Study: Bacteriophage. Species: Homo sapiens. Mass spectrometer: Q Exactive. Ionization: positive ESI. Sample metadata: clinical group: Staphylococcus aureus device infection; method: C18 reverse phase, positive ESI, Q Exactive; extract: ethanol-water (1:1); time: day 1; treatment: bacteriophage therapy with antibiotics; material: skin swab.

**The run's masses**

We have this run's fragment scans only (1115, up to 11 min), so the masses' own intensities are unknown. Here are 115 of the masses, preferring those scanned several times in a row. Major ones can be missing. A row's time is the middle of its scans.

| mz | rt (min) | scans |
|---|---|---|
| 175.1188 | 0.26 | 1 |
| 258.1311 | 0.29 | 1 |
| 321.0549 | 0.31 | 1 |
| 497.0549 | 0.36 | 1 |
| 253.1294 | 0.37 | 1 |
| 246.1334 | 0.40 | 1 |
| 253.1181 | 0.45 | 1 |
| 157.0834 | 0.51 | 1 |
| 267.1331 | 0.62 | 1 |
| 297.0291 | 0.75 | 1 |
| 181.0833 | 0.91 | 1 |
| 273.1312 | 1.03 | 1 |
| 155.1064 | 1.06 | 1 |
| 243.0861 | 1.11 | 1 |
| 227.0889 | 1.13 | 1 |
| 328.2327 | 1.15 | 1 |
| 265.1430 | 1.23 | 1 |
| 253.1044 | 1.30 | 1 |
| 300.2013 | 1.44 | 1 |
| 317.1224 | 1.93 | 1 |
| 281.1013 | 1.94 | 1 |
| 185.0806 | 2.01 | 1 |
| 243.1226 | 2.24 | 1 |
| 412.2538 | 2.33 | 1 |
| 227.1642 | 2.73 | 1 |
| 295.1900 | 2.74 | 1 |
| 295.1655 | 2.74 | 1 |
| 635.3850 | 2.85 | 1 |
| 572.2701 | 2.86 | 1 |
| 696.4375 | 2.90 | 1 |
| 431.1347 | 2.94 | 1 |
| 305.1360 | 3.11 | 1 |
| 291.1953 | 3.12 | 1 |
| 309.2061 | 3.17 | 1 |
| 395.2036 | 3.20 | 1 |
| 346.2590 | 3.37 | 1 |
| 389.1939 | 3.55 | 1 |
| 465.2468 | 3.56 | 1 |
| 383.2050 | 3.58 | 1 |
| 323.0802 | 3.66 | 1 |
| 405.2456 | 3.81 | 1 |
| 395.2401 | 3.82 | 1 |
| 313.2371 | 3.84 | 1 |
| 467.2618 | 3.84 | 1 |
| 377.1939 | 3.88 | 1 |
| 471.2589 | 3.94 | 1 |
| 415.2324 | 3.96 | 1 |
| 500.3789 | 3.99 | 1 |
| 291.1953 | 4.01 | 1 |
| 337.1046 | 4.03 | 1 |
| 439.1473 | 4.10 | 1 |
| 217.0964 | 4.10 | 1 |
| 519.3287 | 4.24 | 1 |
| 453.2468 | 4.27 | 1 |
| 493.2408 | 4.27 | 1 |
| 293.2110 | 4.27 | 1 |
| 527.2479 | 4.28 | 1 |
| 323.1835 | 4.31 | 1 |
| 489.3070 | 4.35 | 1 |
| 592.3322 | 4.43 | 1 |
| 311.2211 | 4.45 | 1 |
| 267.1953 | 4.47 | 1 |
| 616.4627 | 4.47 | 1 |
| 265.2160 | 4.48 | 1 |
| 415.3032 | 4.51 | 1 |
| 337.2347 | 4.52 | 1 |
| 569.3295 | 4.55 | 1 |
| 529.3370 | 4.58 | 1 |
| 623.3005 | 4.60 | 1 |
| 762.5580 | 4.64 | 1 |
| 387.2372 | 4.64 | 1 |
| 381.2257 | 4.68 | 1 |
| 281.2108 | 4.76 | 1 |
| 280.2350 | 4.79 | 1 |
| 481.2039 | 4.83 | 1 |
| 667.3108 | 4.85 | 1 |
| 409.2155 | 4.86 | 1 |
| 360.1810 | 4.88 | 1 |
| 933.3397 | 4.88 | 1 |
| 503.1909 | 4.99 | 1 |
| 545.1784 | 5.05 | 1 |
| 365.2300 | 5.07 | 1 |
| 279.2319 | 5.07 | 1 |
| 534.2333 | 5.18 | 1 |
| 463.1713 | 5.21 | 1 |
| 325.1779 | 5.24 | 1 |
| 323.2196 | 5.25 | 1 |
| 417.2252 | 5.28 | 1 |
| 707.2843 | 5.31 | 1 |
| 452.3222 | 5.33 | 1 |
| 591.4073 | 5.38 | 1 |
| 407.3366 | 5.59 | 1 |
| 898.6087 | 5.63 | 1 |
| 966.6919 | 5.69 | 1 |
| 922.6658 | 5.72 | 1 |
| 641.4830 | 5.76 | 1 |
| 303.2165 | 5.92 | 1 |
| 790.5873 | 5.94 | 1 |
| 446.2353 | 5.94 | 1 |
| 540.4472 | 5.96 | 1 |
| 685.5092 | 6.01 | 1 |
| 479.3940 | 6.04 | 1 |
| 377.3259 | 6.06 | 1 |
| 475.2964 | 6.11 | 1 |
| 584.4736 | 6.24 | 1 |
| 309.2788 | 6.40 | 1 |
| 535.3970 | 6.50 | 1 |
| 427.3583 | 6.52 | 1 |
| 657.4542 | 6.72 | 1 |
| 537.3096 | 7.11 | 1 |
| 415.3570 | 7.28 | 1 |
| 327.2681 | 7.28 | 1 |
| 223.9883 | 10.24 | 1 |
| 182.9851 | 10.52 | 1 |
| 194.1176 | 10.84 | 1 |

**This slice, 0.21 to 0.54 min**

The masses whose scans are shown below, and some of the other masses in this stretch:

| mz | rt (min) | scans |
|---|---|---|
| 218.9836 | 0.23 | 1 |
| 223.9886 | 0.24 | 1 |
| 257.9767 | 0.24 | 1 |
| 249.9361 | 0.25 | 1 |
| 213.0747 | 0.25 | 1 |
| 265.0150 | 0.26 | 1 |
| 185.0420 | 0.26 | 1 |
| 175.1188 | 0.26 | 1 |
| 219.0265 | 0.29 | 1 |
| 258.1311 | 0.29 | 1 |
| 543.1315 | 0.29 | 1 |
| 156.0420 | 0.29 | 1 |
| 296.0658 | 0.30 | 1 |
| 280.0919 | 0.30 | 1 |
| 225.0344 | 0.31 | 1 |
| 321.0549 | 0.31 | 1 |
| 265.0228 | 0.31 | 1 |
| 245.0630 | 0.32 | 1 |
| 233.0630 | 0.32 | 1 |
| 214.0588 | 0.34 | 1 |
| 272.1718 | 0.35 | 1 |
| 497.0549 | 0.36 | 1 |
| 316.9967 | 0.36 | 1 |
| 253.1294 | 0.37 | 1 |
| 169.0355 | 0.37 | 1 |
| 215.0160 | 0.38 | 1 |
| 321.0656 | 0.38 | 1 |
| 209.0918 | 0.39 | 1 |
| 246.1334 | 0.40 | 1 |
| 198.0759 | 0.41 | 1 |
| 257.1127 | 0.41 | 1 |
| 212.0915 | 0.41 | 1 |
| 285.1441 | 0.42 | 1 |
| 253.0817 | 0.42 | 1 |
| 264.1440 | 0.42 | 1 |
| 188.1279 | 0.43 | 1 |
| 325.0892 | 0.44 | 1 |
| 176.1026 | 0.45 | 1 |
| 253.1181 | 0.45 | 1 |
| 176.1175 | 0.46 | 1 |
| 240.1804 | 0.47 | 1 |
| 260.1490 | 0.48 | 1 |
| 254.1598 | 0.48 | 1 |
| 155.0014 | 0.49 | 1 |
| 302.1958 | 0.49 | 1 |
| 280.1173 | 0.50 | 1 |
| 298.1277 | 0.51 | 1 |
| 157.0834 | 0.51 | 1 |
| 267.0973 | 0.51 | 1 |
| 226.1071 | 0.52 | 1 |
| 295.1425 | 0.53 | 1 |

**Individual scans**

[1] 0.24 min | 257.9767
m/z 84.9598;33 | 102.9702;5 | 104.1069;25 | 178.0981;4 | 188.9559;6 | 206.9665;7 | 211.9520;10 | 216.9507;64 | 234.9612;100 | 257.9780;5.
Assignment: Reads as inorganic or metal-containing ion.

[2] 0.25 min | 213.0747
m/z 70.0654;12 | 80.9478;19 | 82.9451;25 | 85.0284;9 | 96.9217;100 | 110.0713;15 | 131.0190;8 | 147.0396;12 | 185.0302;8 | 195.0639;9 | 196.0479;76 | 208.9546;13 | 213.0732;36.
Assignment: The ion is C6H14KN4O2+. This scan alone may not settle the call.

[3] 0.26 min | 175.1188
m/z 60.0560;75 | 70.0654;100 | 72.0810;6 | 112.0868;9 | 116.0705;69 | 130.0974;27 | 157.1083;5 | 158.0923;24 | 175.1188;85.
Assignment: Level 2: Arginine | C6H14N4O2 | [M+H]+ | N=C(N)NCCCC(N)C(=O)O Isomers are not excluded.
Annotated peaks: 70.0654: C4H8N+; 72.0810: C4H10N+; 112.0868: C5H10N3+ (loss of CH5NO2); 116.0705: C5H10NO2+ (*CCCC(N)C(=O)O); 130.0974: C5H12N3O+ (loss of CH3NO); 157.1083: C6H13N4O+ (loss of H2O); 158.0923: C6H12N3O2+ (loss of NH3); 175.1188: C6H15N4O2+ (precursor)

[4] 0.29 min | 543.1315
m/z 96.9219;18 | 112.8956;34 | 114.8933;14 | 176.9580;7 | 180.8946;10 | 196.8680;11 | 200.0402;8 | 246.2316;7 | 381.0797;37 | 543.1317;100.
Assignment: Best ion formula, uncertain: C21H28NaO15+. This scan alone may not settle the call.

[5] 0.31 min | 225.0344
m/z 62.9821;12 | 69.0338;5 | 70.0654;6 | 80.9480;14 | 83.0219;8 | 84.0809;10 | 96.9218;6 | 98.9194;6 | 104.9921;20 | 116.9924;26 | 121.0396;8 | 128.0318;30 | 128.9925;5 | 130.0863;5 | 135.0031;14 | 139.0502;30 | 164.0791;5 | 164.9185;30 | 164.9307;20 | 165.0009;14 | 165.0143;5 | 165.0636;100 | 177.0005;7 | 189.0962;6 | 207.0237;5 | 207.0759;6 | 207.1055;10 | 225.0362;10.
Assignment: Neutral losses: C6H10O5 to 62.9821. Low-mass fragments fit 139.0502 C6H7N2O2+.

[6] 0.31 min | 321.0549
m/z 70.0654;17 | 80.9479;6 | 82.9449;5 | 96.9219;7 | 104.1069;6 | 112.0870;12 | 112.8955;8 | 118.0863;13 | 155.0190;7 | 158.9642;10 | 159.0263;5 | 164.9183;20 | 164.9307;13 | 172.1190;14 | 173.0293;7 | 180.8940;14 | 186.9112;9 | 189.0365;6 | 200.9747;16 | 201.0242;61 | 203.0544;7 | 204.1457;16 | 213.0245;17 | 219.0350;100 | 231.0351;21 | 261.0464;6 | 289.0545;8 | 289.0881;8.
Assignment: Low-mass fragments fit 118.0863 C5H12NO2+, 112.0870 C5H10N3+, 104.1069 C5H14NO+, 70.0654 C4H8N+.

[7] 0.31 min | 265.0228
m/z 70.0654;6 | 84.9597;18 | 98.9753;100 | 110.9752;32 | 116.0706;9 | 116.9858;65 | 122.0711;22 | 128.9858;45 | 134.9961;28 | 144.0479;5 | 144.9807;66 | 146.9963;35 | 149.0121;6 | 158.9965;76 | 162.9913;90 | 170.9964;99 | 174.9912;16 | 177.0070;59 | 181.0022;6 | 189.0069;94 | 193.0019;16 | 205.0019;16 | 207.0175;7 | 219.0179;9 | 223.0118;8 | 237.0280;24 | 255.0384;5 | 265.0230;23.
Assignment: Probably not a sample metabolite as such: calcium adduct ion, CaC7H13O8+.

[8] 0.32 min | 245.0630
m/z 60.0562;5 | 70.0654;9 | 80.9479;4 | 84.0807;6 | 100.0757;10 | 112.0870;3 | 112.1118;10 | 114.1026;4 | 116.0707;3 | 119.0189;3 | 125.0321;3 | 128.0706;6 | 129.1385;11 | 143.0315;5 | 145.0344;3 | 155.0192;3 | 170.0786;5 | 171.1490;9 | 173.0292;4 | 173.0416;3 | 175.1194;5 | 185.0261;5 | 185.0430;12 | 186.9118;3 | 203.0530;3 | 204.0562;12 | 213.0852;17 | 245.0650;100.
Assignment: Neutral losses: C2H2O to 203.0530, C2H4O2 to 185.0430. Low-mass fragments fit 70.0654 C4H8N+.

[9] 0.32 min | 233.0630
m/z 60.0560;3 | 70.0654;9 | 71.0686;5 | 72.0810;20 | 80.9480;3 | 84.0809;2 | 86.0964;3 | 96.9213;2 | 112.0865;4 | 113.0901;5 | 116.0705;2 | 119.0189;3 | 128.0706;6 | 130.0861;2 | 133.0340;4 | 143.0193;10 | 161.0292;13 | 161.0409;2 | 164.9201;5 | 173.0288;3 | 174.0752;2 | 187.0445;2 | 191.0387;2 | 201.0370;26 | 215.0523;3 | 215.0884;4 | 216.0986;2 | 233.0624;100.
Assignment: Neutral losses: H2O to 215.0523, CH4O to 201.0370. Low-mass fragments fit 128.0706 C6H10NO2+, 70.0654 C4H8N+.

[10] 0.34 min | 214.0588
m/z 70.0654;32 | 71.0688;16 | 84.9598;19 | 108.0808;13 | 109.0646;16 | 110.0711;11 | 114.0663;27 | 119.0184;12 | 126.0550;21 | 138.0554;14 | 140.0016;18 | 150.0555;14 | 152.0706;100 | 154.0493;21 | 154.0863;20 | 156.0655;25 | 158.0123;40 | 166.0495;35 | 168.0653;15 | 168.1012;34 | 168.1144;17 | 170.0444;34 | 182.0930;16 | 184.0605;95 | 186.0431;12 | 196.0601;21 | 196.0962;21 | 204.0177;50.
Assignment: Best ion formula, uncertain: C6H13KN3O3+. Another ion of the same compound would help confirm this.

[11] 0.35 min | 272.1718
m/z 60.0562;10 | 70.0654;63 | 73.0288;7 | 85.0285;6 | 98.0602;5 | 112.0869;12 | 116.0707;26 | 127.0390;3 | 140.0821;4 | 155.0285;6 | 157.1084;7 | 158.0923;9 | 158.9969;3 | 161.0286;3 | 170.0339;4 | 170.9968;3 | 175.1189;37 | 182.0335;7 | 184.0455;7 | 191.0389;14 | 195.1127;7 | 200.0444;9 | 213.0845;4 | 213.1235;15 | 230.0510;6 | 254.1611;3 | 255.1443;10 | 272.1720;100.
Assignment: Likely formula C11H21N5O3 ([M+H]+, ion C11H22N5O3+).
Annotated peaks: 70.0654: C4H8N+; 73.0288: C3H5O2+; 85.0285: C4H5O2+; 98.0602: C5H8NO+; 112.0869: C5H10N3+; 116.0707: C5H10NO2+; 127.0390: C6H7O3+; 140.0821: C6H10N3O+; 157.1084: C6H13N4O+; 158.0923: C6H12N3O2+; 175.1189: C6H15N4O2+ (loss of C5H7NO); 195.1127: C10H15N2O2+ (loss of CH7N3O); 213.1235: C10H17N2O3+ (loss of CH5N3); 254.1611: C11H20N5O2+ (loss of H2O); 255.1443: C11H19N4O3+ (loss of NH3); 272.1720: C11H22N5O3+ (precursor)
Chance of each structure for C11H21N5O3 [M+H]+: NC(N)=NCCCC(N)C(=O)N1CCCC1C(=O)O: 0.26; Prolylarginine, N=C(N)NCCCC(NC(=O)C1CCCN1)C(=O)O: 0.11; none of these: 0.63

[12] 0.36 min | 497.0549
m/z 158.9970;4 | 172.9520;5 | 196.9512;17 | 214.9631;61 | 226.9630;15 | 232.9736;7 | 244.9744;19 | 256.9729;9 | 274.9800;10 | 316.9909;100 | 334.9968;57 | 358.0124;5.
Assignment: Reads as inorganic or metal-containing ion.

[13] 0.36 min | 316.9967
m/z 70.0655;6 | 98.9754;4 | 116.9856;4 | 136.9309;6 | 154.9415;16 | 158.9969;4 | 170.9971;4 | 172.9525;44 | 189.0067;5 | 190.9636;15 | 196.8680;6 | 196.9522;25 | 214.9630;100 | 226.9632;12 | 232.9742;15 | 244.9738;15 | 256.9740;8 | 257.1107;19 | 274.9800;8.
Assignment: Reads as inorganic or metal-containing ion.

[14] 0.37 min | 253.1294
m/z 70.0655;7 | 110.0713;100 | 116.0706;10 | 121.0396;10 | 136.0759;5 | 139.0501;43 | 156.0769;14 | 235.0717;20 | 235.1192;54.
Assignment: [M+H]+ of C11H16N4O3; a weak lead is Histidylproline, NC(Cc1c[nH]cn1)C(=O)N1CCCC1C(=O)O or something close to it.
Annotated peaks: 70.0655: C4H8N+; 110.0713: C5H8N3+; 116.0706: C5H10NO2+; 121.0396: C6H5N2O+; 136.0759: C8H10NO+; 139.0501: C6H7N2O2+; 156.0769: C6H10N3O2+ (loss of C5H7NO); 235.1192: C11H15N4O2+ (loss of H2O)

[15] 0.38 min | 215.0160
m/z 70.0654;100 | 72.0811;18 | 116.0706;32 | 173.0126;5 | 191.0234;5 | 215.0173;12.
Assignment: Unknown.

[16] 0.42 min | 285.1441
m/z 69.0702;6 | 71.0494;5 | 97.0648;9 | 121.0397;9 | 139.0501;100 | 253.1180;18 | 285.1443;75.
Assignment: [M+H]+ of C13H20N2O5, probably Palythene, CC=CNC1=C(OC)C(=NCC(=O)O)CC(O)(CO)C1. This scan alone may not settle the call.
Annotated peaks: 69.0702: C5H9+; 71.0494: C4H7O+; 97.0648: C6H9O+; 121.0397: C6H5N2O+; 139.0501: C6H7N2O2+; 253.1180: C12H17N2O4+ (loss of CH4O); 285.1443: C13H21N2O5+ (precursor)
Chance of each structure for C13H20N2O5 [M+H]+: Palythene, CC=CNC1=C(OC)C(=NCC(=O)O)CC(O)(CO)C1: 0.86; none of these: 0.14

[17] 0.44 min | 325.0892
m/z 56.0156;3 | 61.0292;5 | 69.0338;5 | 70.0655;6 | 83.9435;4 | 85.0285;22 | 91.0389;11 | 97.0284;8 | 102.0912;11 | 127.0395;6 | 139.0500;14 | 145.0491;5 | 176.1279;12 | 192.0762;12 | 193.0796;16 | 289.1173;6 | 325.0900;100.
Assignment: Low-mass fragments fit 139.0500 C6H7N2O2+, 127.0395 C6H7O3+, 102.0912 C5H12NO+, 97.0284 C5H5O2+, 91.0389 C3H7O3+, 85.0285 C4H5O2+, 70.0655 C4H8N+, 69.0338 C4H5O+.

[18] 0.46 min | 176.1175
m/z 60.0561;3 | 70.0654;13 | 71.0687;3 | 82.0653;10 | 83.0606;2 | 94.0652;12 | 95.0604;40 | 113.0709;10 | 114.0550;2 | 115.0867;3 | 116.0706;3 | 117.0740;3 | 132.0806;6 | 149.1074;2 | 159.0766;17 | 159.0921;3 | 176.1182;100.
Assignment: Likely formula C10H13N3 ([M+H]+, ion C10H14N3+).
Annotated peaks: 70.0654: C4H8N+; 82.0653: C5H8N+ (loss of C5H6N2); 83.0606: C4H7N2+ (loss of C6H7N); 94.0652: C6H8N+ (loss of C4H6N2); 95.0604: C5H7N2+ (loss of C5H7N); 132.0806: C9H10N+ (loss of CH4N2); 149.1074: C9H13N2+ (loss of HCN); 159.0921: C10H11N2+ (loss of NH3); 176.1182: C10H14N3+ (precursor)

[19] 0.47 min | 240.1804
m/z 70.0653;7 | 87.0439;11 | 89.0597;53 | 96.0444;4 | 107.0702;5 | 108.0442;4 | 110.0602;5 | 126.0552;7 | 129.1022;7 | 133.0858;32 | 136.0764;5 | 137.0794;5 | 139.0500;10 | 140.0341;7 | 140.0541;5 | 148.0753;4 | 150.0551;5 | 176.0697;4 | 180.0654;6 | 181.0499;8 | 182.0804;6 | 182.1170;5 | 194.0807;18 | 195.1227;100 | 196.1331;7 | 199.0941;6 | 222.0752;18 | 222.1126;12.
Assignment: Likely formula C10H22O5 ([M+NH4]+, ion C10H26NO5+). This scan alone may not settle the call.
Annotated peaks: 87.0439: C4H7O2+; 89.0597: C4H9O2+; 107.0702: C4H11O3+; 195.1227: C8H19O5+ (loss of C2H7N)
Chance of each structure for C10H22O5 [M+NH4]+: 3,6,9,12-Tetraoxatetradecan-1-ol, CCOCCOCCOCCOCCO: 0.39; none of these: 0.61

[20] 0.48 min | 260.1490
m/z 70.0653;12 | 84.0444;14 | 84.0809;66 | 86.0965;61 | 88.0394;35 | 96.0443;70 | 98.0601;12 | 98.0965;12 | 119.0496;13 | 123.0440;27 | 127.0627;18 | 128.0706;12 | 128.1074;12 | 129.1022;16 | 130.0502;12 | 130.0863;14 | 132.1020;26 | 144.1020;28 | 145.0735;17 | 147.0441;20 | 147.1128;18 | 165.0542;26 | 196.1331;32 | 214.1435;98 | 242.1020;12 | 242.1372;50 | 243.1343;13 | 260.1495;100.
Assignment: The ion is C12H22NO5+. This scan alone may not settle the call.
Annotated peaks: 70.0653: C4H8N+; 84.0444: C4H6NO+; 84.0809: C5H10N+; 86.0965: C5H12N+; 88.0394: C3H6NO2+; 96.0443: C5H6NO+; 98.0601: C5H8NO+; 98.0965: C6H12N+; 119.0496: C8H7O+; 123.0440: C7H7O2+; 128.0706: C6H10NO2+; 128.1074: C7H14NO+; 130.0502: C5H8NO3+; 130.0863: C6H12NO2+; 132.1020: C6H14NO2+; 144.1020: C7H14NO2+; 147.0441: C9H7O2+; 165.0542: C9H9O3+; 196.1331: C11H18NO2+ (loss of CH2O2 + H2O); 214.1435: C11H20NO3+ (loss of CH2O2); 260.1495: C12H22NO5+ (precursor)

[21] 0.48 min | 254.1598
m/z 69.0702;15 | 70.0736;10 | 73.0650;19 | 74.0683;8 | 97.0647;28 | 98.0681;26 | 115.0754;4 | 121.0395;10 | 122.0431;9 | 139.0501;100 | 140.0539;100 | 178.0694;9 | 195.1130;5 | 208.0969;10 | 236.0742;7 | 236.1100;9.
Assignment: Best ion formula, uncertain: C10H24NO6+. This scan alone may not settle the call.

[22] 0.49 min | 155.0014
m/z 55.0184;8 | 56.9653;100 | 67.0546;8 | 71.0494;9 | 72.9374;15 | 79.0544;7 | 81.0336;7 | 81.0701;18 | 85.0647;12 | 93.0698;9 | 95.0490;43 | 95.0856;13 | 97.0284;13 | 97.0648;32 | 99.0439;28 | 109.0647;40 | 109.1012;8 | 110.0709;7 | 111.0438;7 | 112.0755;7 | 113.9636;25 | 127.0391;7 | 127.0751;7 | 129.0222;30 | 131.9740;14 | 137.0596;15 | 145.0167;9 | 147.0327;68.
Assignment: Probably not a sample metabolite as such: calcium adduct ion, CaC5H7O3+.

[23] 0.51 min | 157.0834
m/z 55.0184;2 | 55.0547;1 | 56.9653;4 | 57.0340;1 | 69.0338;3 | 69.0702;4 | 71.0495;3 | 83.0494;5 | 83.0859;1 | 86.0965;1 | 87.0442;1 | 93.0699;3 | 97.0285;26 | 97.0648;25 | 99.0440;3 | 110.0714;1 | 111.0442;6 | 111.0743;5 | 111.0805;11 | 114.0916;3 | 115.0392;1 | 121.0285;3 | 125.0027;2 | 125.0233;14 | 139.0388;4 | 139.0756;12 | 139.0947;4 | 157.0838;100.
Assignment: Low-mass fragments fit 111.0442 C6H7O2+, 99.0440 C5H7O2+, 97.0285 C5H5O2+, 83.0494 C5H7O+.

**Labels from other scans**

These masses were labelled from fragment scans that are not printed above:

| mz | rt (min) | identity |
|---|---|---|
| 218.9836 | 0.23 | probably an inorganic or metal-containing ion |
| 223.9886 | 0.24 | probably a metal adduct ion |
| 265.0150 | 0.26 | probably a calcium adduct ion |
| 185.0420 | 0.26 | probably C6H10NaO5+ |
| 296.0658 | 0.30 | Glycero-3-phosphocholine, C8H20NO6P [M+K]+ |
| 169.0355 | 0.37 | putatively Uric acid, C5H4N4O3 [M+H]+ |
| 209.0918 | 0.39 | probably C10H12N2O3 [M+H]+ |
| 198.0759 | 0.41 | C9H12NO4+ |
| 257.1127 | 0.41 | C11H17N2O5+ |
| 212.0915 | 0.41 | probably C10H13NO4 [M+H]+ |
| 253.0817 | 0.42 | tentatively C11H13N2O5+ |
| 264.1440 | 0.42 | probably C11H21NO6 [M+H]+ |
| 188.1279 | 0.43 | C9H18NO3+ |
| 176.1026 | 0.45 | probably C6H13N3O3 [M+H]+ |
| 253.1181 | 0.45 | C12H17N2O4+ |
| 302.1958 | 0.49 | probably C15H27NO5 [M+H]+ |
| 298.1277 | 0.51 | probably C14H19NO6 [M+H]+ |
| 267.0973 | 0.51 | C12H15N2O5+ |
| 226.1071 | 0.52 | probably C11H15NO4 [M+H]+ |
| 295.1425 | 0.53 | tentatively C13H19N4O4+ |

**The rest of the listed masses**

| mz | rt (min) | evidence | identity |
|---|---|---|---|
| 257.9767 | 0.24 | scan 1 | probably an inorganic or metal-containing ion |
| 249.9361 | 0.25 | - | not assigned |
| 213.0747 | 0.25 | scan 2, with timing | probably [M+K]+ of the molecule that gives 175.1188 (putatively Arginine) |
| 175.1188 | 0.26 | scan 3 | putatively Arginine, C6H14N4O2 [M+H]+ |
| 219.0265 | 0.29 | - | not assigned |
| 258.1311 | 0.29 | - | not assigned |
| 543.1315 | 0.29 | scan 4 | tentatively C21H28NaO15+ |
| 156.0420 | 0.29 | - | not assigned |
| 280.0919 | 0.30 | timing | probably [M+Na]+ of the molecule that gives 296.0658 (Glycero-3-phosphocholine) |
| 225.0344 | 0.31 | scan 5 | not assigned |
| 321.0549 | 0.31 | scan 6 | not assigned |
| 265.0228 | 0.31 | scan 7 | probably a calcium adduct ion |
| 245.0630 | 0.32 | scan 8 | not assigned |
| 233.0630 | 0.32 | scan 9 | not assigned |
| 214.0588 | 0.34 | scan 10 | tentatively C6H13KN3O3+ |
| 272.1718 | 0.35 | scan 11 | probably C11H21N5O3 [M+H]+ |
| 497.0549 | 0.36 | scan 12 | probably an inorganic or metal-containing ion |
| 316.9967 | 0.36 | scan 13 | probably an inorganic or metal-containing ion |
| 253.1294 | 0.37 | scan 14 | tentatively Histidylproline or an isomer, C11H16N4O3 [M+H]+ |
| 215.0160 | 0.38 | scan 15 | not assigned |
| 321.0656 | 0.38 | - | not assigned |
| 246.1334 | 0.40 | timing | probably [M+H-H2O]+ of the molecule that gives 264.1440 (C11H21NO6) |
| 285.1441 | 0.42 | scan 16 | likely Palythene, C13H20N2O5 [M+H]+ |
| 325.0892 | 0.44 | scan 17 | not assigned |
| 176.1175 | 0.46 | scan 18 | probably C10H13N3 [M+H]+ |
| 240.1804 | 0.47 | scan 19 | probably C10H22O5 [M+NH4]+ |
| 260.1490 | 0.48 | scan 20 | probably C12H22NO5+ |
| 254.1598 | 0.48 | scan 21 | tentatively C10H24NO6+ |
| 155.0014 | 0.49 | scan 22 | probably a calcium adduct ion |
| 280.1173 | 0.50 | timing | probably [M+H-H2O]+ of the molecule that gives 298.1277 (C14H19NO6) |
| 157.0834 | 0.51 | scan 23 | not assigned |

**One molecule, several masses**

- At 0.26 min, 2 masses probably come from one molecule, putatively Arginine (C6H14N4O2): 175.1188 [M+H]+ and 213.0747 [M+K]+.
- At 0.30 min, 2 masses probably come from one molecule, Glycero-3-phosphocholine (C8H20NO6P): 296.0658 [M+K]+ and 280.0919 [M+Na]+.
- At 0.42 min, 2 masses probably come from one molecule, C11H21NO6: 264.1440 [M+H]+ and 246.1334 [M+H-H2O]+.
- At 0.51 min, 2 masses probably come from one molecule, C14H19NO6: 298.1277 [M+H]+ and 280.1173 [M+H-H2O]+.